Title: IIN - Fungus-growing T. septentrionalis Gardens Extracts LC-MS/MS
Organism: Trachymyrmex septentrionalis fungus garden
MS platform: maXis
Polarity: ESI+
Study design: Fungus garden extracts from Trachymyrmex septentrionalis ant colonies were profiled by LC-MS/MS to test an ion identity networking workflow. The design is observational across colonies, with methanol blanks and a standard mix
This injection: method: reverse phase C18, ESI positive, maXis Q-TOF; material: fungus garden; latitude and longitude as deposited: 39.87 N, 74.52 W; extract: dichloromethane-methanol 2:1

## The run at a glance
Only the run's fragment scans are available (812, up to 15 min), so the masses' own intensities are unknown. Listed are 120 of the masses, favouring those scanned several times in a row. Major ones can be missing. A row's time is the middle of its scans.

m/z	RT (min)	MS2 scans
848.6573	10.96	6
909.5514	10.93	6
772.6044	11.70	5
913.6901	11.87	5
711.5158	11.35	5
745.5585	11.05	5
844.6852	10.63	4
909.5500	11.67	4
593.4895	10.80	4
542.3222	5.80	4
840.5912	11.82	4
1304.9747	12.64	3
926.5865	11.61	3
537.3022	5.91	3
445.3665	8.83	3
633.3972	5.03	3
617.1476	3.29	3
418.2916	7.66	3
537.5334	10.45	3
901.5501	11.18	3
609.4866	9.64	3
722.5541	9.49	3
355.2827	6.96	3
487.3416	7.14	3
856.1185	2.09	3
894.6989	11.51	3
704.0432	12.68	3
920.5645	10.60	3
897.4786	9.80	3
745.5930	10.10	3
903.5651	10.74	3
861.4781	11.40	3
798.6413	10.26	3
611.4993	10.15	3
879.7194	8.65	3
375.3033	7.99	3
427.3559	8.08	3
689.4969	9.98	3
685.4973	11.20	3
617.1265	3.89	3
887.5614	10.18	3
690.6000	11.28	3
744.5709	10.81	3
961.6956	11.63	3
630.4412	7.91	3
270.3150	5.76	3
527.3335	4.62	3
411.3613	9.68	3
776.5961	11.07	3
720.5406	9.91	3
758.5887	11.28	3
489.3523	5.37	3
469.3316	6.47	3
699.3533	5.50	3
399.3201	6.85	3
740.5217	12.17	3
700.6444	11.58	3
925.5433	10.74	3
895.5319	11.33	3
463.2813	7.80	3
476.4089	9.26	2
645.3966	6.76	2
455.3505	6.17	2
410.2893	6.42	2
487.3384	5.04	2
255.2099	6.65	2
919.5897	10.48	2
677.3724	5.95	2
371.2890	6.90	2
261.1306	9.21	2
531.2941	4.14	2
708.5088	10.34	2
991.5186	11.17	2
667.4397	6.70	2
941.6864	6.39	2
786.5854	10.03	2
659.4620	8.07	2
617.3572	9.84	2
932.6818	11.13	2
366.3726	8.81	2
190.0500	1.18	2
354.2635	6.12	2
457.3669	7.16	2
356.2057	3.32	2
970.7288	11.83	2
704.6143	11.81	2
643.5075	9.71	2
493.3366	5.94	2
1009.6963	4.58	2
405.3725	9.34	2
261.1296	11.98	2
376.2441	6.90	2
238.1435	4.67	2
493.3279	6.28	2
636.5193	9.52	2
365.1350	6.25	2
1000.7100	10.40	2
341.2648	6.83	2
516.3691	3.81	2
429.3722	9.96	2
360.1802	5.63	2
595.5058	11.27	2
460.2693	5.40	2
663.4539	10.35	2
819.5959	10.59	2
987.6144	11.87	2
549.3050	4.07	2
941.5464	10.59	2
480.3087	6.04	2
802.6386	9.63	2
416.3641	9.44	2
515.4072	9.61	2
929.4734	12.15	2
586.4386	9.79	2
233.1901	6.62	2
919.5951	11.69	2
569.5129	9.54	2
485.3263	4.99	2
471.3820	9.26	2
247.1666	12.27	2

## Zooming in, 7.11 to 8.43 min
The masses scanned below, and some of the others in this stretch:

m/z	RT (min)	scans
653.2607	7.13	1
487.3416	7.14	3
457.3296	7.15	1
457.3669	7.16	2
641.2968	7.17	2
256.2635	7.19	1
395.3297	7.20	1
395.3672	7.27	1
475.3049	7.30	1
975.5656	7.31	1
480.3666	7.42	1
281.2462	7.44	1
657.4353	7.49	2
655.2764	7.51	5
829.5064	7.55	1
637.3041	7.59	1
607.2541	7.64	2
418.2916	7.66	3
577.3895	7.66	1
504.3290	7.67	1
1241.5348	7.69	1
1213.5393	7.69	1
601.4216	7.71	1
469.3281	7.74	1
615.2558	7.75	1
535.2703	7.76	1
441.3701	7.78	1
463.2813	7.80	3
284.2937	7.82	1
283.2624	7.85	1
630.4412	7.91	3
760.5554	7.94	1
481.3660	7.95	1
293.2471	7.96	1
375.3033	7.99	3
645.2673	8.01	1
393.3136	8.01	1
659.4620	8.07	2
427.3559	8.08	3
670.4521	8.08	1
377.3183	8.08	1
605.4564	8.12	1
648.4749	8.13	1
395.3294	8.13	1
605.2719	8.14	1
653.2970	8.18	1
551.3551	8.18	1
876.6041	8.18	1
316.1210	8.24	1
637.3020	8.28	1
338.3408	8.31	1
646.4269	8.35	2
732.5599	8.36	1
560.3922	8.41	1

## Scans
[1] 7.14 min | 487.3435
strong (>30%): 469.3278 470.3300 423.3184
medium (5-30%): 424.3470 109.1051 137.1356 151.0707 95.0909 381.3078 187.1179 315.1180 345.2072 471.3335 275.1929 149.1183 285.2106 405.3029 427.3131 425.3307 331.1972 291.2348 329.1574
Ion formula probably C30H47O5+.

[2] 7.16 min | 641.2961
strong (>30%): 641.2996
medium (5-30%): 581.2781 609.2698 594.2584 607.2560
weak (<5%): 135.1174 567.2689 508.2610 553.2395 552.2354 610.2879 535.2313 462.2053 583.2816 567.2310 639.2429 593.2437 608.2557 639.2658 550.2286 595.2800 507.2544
Neutral losses: CH4O to 609.2698, C2H4O2 to 581.2781. Small ions: 135.1174 C10H15+. No formula scored well. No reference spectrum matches.

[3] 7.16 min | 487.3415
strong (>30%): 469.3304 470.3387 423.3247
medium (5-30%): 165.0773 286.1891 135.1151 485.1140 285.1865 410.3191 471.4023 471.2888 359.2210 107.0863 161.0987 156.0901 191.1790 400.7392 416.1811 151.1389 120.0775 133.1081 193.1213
The ion is C30H47O5+. (p = 0.99).
Peaks:
107.0863 C8H11+
191.1790 C14H23+
193.1213 C12H17O2+
285.1865 C19H25O2+
359.2210 C22H31O4+ (C8H16O lost)
423.3247 C29H43O2+ (CH2O2 + H2O lost)
469.3304 C30H45O4+ (H2O lost)

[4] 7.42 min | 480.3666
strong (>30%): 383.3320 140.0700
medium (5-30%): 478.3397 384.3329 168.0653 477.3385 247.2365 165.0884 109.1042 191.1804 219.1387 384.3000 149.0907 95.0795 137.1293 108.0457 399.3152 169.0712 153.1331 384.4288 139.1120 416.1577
Ion formula probably C28H50NO5+. This ion alone may not settle the call. (p = 0.57).
Peaks:
108.0457 C6H6NO+
139.1120 C9H15O+
140.0700 C7H10NO2+
168.0653 C8H10NO3+
191.1804 C14H23+
219.1387 C14H19O2+
383.3320 C27H43O+

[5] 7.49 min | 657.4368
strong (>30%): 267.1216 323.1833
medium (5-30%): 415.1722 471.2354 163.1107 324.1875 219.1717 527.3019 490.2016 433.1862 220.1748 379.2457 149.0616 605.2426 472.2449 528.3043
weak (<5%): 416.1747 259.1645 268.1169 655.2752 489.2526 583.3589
[M+H]+ of C39H60O8; best candidate, uncertain: CC(C)(C)c1cc(CCC(=O)OCC(CO)(CO)COC(=O)CCc2cc(C(C)(C)C)c(O)c(C(C)(C)C)c2)cc(C(C)(C)C)c1O. (p = 0.63). Class: Benzene and substituted derivatives.
Peaks:
163.1107 C11H15O+
267.1216 C14H19O5+
323.1833 C18H27O5+
379.2457 C22H35O5+
415.1722 C23H27O7+
433.1862 C23H29O8+
471.2354 C27H35O7+ (C12H26O lost)
527.3019 C31H43O7+ (C8H18O lost)
Ranked candidates for C39H60O8 [M+H]+:
CC(C)(C)c1cc(CCC(=O)OCC(CO)(CO)COC(=O)CCc2cc(C(C)(C)C)c(O)c(C(C)(C)C)c2)cc(C(C)(C)C)c1O: 0.63
CC(C)(C)c1cc(CCC(=O)OCC(C)(COC(=O)CCc2cc(C(C)(C)C)c(O)c(C(C)(C)C)c2)C(O)O)cc(C(C)(C)C)c1O: 0.07
other: 0.30

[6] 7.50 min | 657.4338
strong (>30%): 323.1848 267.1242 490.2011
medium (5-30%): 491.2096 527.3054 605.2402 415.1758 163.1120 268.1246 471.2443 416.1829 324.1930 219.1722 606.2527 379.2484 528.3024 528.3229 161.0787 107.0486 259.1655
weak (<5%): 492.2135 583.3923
[M+H]+ of C39H60O8; best candidate, uncertain: CC(C)(C)c1cc(CCC(=O)OCC(CO)(CO)COC(=O)CCc2cc(C(C)(C)C)c(O)c(C(C)(C)C)c2)cc(C(C)(C)C)c1O. (p = 0.60).
Peaks:
107.0486 C7H7O+
163.1120 C11H15O+
267.1242 C14H19O5+
323.1848 C18H27O5+
379.2484 C22H35O5+
415.1758 C23H27O7+
Ranked candidates for C39H60O8 [M+H]+:
CC(C)(C)c1cc(CCC(=O)OCC(CO)(CO)COC(=O)CCc2cc(C(C)(C)C)c(O)c(C(C)(C)C)c2)cc(C(C)(C)C)c1O: 0.60
CC(C)(C)c1cc(CCC(=O)OCC(C)(COC(=O)CCc2cc(C(C)(C)C)c(O)c(C(C)(C)C)c2)C(O)O)cc(C(C)(C)C)c1O: 0.07
other: 0.33

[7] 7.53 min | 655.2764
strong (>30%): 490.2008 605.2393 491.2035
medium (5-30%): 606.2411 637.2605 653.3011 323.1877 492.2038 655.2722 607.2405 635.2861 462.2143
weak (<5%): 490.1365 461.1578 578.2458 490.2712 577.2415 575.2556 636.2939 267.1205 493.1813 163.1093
Ion formula probably C36H39N4O8+. (p = 0.67).
Peaks:
577.2415 C34H33N4O5+ (C2H6O3 lost)
578.2458 C31H36N3O8+ (C5H3N lost)
605.2393 C35H33N4O6+
637.2605 C36H37N4O7+ (H2O lost)
655.2722 precursor

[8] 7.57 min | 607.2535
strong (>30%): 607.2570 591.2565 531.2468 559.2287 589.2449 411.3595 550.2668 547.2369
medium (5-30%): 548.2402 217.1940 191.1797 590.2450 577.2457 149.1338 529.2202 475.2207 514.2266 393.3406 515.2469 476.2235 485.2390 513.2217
Ion formula probably C35H35N4O6+. (p = 0.58).
Peaks:
191.1797 C14H23+
217.1940 C16H25+
475.2207 C28H31N2O5+ (C7H4N2O lost)
476.2235 C32H30NO3+ (C3H5N3O3 lost)
515.2469 C33H31N4O2+ (C2H4O4 lost)
547.2369 C33H31N4O4+ (C2H4O2 lost)
559.2287 C34H31N4O4+ (CH4O2 lost)
577.2457 C34H33N4O5+ (CH2O lost)
589.2449 C35H33N4O5+ (H2O lost)
607.2570 precursor
Ranked candidates for C35H34N4O6 [M+H]+:
C=CC1=C(C)c2cc3[nH]c(cc4nc(cc5[nH]c(cc1n2)c(C)c5CCC(=O)O)C(C)=C4C=CC(=O)O)c(CCC(=O)O)c3C: 0.20
C=Cc1c(C)c2cc3nc(cc4[nH]c(cc5nc(cc1[nH]2)C(C)=C5CCC(=O)O)c(C)c4C=CC(=O)O)C(CCC(=O)O)=C3C: 0.17
other: 0.63

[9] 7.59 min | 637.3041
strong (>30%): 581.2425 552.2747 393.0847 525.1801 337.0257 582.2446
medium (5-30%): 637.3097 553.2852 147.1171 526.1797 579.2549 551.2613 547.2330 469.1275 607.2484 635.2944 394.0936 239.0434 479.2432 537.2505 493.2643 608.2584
Neutral losses: C4H8 to 581.2425. Small ions: 147.1171 C11H15+. No formula scored well. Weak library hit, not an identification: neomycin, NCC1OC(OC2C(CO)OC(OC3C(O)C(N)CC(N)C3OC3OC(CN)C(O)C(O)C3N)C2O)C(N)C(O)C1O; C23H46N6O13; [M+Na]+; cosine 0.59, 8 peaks.

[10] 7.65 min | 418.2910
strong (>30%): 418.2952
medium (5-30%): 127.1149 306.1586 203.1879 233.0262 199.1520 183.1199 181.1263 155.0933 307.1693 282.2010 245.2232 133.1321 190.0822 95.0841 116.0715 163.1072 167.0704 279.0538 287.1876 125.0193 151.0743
Small ions: 133.1321 C6H17N2O+, 116.0715 C5H10NO2+. No formula scored well. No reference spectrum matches.

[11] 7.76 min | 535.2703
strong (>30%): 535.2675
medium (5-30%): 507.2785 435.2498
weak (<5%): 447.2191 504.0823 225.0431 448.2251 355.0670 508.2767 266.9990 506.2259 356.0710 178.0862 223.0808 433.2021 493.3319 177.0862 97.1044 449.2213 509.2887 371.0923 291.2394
Neutral losses: CO to 507.2785. No formula scored well. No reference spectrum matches.

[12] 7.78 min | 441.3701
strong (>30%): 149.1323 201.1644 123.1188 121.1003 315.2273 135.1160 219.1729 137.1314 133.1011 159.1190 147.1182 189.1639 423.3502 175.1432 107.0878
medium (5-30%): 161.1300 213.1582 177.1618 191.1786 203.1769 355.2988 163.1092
The ion is C30H49O2+. (p = 0.95).
Peaks:
121.1003 C9H13+
133.1011 C10H13+
135.1160 C10H15+
137.1314 C10H17+
149.1323 C11H17+
189.1639 C14H21+
191.1786 C14H23+
201.1644 C15H21+
219.1729 C15H23O+
355.2988 C25H39O+ (C5H10O lost)

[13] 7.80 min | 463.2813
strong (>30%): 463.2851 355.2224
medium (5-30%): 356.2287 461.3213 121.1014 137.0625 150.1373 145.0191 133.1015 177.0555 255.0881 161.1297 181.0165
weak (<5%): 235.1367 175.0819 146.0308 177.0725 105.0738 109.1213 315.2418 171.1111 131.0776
[M+Na]+ of C28H40O4; best candidate, uncertain: Jiangxienone, CC(C)C(C)C=CC(C)C1CCC2C(=CC(=O)OC3(C)CCC=CC3=O)C(=O)CCC21C. This scan alone may not settle the call. (p = 0.64).
Peaks:
121.1014 C9H13+
133.1015 C10H13+
177.0555 C10H9O3+
355.2224 C21H32NaO3+ (C7H8O lost)
463.2851 precursor
Ranked candidates for C28H40O4 [M+Na]+:
Jiangxienone, CC(C)C(C)C=CC(C)C1CCC2C(=CC(=O)OC3(C)CCC=CC3=O)C(=O)CCC21C: 0.64
other: 0.36

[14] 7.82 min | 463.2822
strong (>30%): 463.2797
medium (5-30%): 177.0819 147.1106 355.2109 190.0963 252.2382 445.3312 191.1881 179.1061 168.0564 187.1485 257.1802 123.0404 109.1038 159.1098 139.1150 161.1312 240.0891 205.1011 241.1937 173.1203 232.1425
Ion formula probably C28H40NaO4+. This scan alone may not settle the call.

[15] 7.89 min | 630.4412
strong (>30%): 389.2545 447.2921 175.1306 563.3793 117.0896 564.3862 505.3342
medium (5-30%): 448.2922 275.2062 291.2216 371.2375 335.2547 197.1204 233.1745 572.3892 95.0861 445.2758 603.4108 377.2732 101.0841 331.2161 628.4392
Small ions: 95.0861 C7H11+. No formula scored well. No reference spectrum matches.

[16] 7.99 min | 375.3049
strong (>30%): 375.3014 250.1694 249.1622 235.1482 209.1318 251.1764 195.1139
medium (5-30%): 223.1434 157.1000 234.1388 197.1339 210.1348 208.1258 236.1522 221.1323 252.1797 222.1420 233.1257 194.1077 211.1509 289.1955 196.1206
Ion formula probably C28H39+. This ion alone may not settle the call. (p = 0.83).
Peaks:
157.1000 C12H13+
197.1339 C15H17+ (C13H22 lost)
209.1318 C16H17+ (C12H22 lost)
221.1323 C17H17+ (C11H22 lost)
235.1482 C18H19+ (C10H20 lost)
249.1622 C19H21+ (C9H18 lost)
289.1955 C22H25+ (C6H14 lost)
375.3014 precursor

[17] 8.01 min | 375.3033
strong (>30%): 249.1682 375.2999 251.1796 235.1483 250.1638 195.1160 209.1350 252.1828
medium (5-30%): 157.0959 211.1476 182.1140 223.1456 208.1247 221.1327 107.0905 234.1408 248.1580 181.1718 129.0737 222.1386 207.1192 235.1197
Tentative formulas, best first: C20H43N2O2S+ 0.11. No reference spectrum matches.

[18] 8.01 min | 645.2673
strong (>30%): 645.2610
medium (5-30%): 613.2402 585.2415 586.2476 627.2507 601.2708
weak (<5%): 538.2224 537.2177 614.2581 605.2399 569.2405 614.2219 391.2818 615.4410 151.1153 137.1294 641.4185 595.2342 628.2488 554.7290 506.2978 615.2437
Neutral losses: CH5N to 614.2219, CH4O to 613.2402. No formula scored well. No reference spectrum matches.

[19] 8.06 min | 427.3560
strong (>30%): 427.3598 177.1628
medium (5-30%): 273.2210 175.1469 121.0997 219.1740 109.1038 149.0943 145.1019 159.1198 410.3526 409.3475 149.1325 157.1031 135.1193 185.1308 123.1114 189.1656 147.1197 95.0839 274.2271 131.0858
C29H47O2+; most likely C29H46O2 as [M+H]+. No structure assigned. (p = 0.89).
Peaks:
121.0997 C9H13+
131.0858 C10H11+
145.1019 C11H13+
149.1325 C11H17+
175.1469 C13H19+
177.1628 C13H21+
185.1308 C14H17+
219.1740 C15H23O+
273.2210 C19H29O+ (C10H18O lost)
409.3475 C29H45O+ (H2O lost)
427.3598 precursor
Ranked candidates for C29H46O2 [M+H]+:
CC1(C)CCC2(C)CCC3C(=CC(=O)C4C3(C)CCC3C(C)(C)C(O)CCC34C)C2C1: 0.10
CC1CCC2CCC3(C)C(=CC(=O)C4C5(C)CCC(O)C(C)(C)C5CCC43C)C2C1C (in silico): 0.04
CC1CCC2(C)CCC3(C)C(=CC(=O)C4C5(C)CCC(O)C(C)(C)C5CCC43C)C2C1 (in silico): 0.03
other: 0.83

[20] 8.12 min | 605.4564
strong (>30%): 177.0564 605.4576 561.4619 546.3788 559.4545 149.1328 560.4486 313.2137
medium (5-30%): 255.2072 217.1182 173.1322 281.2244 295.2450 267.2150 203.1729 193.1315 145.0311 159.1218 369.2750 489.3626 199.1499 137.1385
Neutral losses: CH2O2 to 559.4545. Small ions: 149.1328 C11H17+. No formula scored well. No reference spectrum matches.

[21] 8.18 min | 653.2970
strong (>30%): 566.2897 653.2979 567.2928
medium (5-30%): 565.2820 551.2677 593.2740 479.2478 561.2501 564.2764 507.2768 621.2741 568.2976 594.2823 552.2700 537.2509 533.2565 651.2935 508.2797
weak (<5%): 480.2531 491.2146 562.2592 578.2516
C37H41N4O7+; most likely C37H40N4O7 as [M+H]+. No structure assigned. (p = 0.95). Class: Tetrapyrroles and derivatives.
Peaks:
537.2509 C32H33N4O4+ (C5H8O3 lost)
551.2677 C33H35N4O4+ (C4H6O3 lost)
561.2501 C34H33N4O4+ (C3H8O3 lost)
564.2764 C36H38NO5+ (CH3N3O2 lost)
565.2820 C34H37N4O4+ (C3H4O3 lost)
593.2740 C35H37N4O5+ (C2H4O2 lost)
621.2741 C36H37N4O6+ (CH4O lost)
Ranked candidates for C37H40N4O7 [M+H]+:
C=Cc1c(C)c2cc3nc(c4c5nc(cc6[nH]c(cc1[nH]2)c(C)c6CC)C(C)=C5C(=O)OC4(OC)C(=O)OC)C(CCC(=O)OC)C3C: 0.15
C=Cc1c(C)c2cc3nc(c(C(=O)C(=O)OC)c4nc(cc5[nH]c(cc1[nH]2)c(C)c5CC)C(C)=C4C(=O)OC)C(CCC(=O)OC)C3C (in silico): 0.05
other: 0.80

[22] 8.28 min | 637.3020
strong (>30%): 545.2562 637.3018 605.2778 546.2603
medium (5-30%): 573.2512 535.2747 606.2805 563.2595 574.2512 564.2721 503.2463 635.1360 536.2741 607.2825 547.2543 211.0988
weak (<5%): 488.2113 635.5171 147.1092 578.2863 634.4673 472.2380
C37H41N4O6+; most likely C37H40N4O6 as [M+H]+. No structure assigned. (p = 0.95).
Peaks:
488.2113 C35H26N3+
545.2562 C34H33N4O3+ (C3H8O3 lost)
564.2721 C36H38NO5+ (CH3N3O lost)
573.2512 C35H33N4O4+
605.2778 C36H37N4O5+ (CH4O lost)
637.3018 precursor
Ranked candidates for C37H40N4O6 [M+H]+:
C=Cc1c(C)c2cc3[nH]c(cc4nc(c(CC(=O)OC)c5nc(cc1[nH]2)C(C)=C5C(=O)OC)C(CCC(=O)OC)C4C)c(C)c3C=C: 0.33
C=Cc1cc2cc3[nH]c(cc4nc(cc5nc(cc1[nH]2)C(C)=C5CCC(=O)OC)C(CCC(=O)OC)=C4C)c(C)c3CCC(=O)OC: 0.03
other: 0.64

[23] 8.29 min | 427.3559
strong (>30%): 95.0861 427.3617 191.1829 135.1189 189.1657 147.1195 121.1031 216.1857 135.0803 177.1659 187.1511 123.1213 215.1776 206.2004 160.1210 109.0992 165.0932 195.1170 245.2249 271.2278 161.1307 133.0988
Small ions: 95.0861 C7H11+. No formula scored well. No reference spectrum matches.

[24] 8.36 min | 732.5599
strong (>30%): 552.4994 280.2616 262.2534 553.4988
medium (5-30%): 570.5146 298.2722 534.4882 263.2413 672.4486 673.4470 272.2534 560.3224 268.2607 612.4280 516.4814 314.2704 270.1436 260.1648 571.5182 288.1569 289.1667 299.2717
C40H78NO10+; most likely C40H77NO10 as [M+H]+. No structure assigned. (p = 0.95).
Peaks:
260.1648 C16H22NO2+
262.2534 C18H32N+
280.2616 C18H34NO+
298.2722 C18H36NO2+
299.2717 C22H35+
314.2704 C18H36NO3+
534.4882 C34H64NO3+ (C6H14O7 lost)
552.4994 C34H66NO4+ (C6H12O6 lost)
553.4988 C38H65O2+

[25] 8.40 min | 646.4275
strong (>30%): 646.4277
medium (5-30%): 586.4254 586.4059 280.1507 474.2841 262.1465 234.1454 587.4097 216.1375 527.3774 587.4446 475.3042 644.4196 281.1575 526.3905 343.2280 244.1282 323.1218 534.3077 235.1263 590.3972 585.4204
Ion formula probably C35H61NNaO8+. This scan alone may not settle the call. (p = 0.75).
Peaks:
234.1454 C12H21NNaO2+
280.1507 C13H23NNaO4+
281.1575 C12H25O7+
343.2280 C22H31O3+
474.2841 C25H41NNaO6+ (C10H20O2 lost)
534.3077 C27H45NNaO8+ (C8H16 lost)
586.4059 C33H57NNaO6+ (C2H4O2 lost)
590.3972 C32H57NNaO7+ (C3H4O lost)
646.4277 precursor

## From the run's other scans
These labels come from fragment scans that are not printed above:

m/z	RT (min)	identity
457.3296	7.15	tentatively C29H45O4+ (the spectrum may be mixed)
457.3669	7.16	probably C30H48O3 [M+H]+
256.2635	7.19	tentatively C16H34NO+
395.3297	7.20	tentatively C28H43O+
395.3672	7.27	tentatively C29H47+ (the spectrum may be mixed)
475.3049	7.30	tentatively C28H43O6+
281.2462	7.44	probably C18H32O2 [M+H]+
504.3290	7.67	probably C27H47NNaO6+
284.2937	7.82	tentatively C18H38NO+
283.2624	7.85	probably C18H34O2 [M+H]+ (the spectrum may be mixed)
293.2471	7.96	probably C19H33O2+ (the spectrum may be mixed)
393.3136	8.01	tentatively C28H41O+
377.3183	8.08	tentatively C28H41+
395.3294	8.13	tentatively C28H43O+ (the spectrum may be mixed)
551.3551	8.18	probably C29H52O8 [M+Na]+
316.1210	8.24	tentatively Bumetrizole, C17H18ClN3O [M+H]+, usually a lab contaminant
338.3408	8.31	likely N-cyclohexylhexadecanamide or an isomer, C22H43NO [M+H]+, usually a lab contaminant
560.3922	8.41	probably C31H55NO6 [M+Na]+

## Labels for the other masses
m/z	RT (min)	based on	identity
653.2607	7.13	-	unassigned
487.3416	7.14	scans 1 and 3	tentatively C30H47O5+
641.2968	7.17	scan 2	unassigned
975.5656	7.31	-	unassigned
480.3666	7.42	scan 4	tentatively C28H50NO5+
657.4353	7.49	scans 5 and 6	tentatively CC(C)(C)c1cc(CCC(=O)OCC(CO)(CO)COC(=O)CCc2cc(C(C)(C)C)c(O)c(C(C)(C)C)c2)cc(C(C)(C)C)c1O, C39H60O8 [M+H]+, usually a lab contaminant
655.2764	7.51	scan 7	tentatively C36H39N4O8+
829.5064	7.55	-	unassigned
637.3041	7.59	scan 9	unassigned
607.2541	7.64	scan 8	tentatively C35H35N4O6+
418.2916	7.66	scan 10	unassigned
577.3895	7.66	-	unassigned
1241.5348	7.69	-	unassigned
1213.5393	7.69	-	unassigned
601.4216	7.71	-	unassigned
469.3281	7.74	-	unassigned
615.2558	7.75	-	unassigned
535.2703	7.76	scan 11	unassigned
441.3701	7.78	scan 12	C30H49O2+
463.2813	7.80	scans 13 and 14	tentatively Jiangxienone, C28H40O4 [M+Na]+
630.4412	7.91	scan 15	unassigned
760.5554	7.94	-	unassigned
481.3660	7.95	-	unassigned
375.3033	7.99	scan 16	tentatively C28H39+
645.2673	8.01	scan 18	unassigned
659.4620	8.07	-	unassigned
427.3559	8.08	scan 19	probably C29H46O2 [M+H]+
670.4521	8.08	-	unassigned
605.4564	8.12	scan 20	unassigned
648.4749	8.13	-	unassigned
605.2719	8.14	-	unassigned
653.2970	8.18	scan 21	probably C37H40N4O7 [M+H]+
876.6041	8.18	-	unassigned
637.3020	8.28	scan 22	probably C37H40N4O6 [M+H]+
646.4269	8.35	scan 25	tentatively C35H61NNaO8+
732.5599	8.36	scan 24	probably C40H77NO10 [M+H]+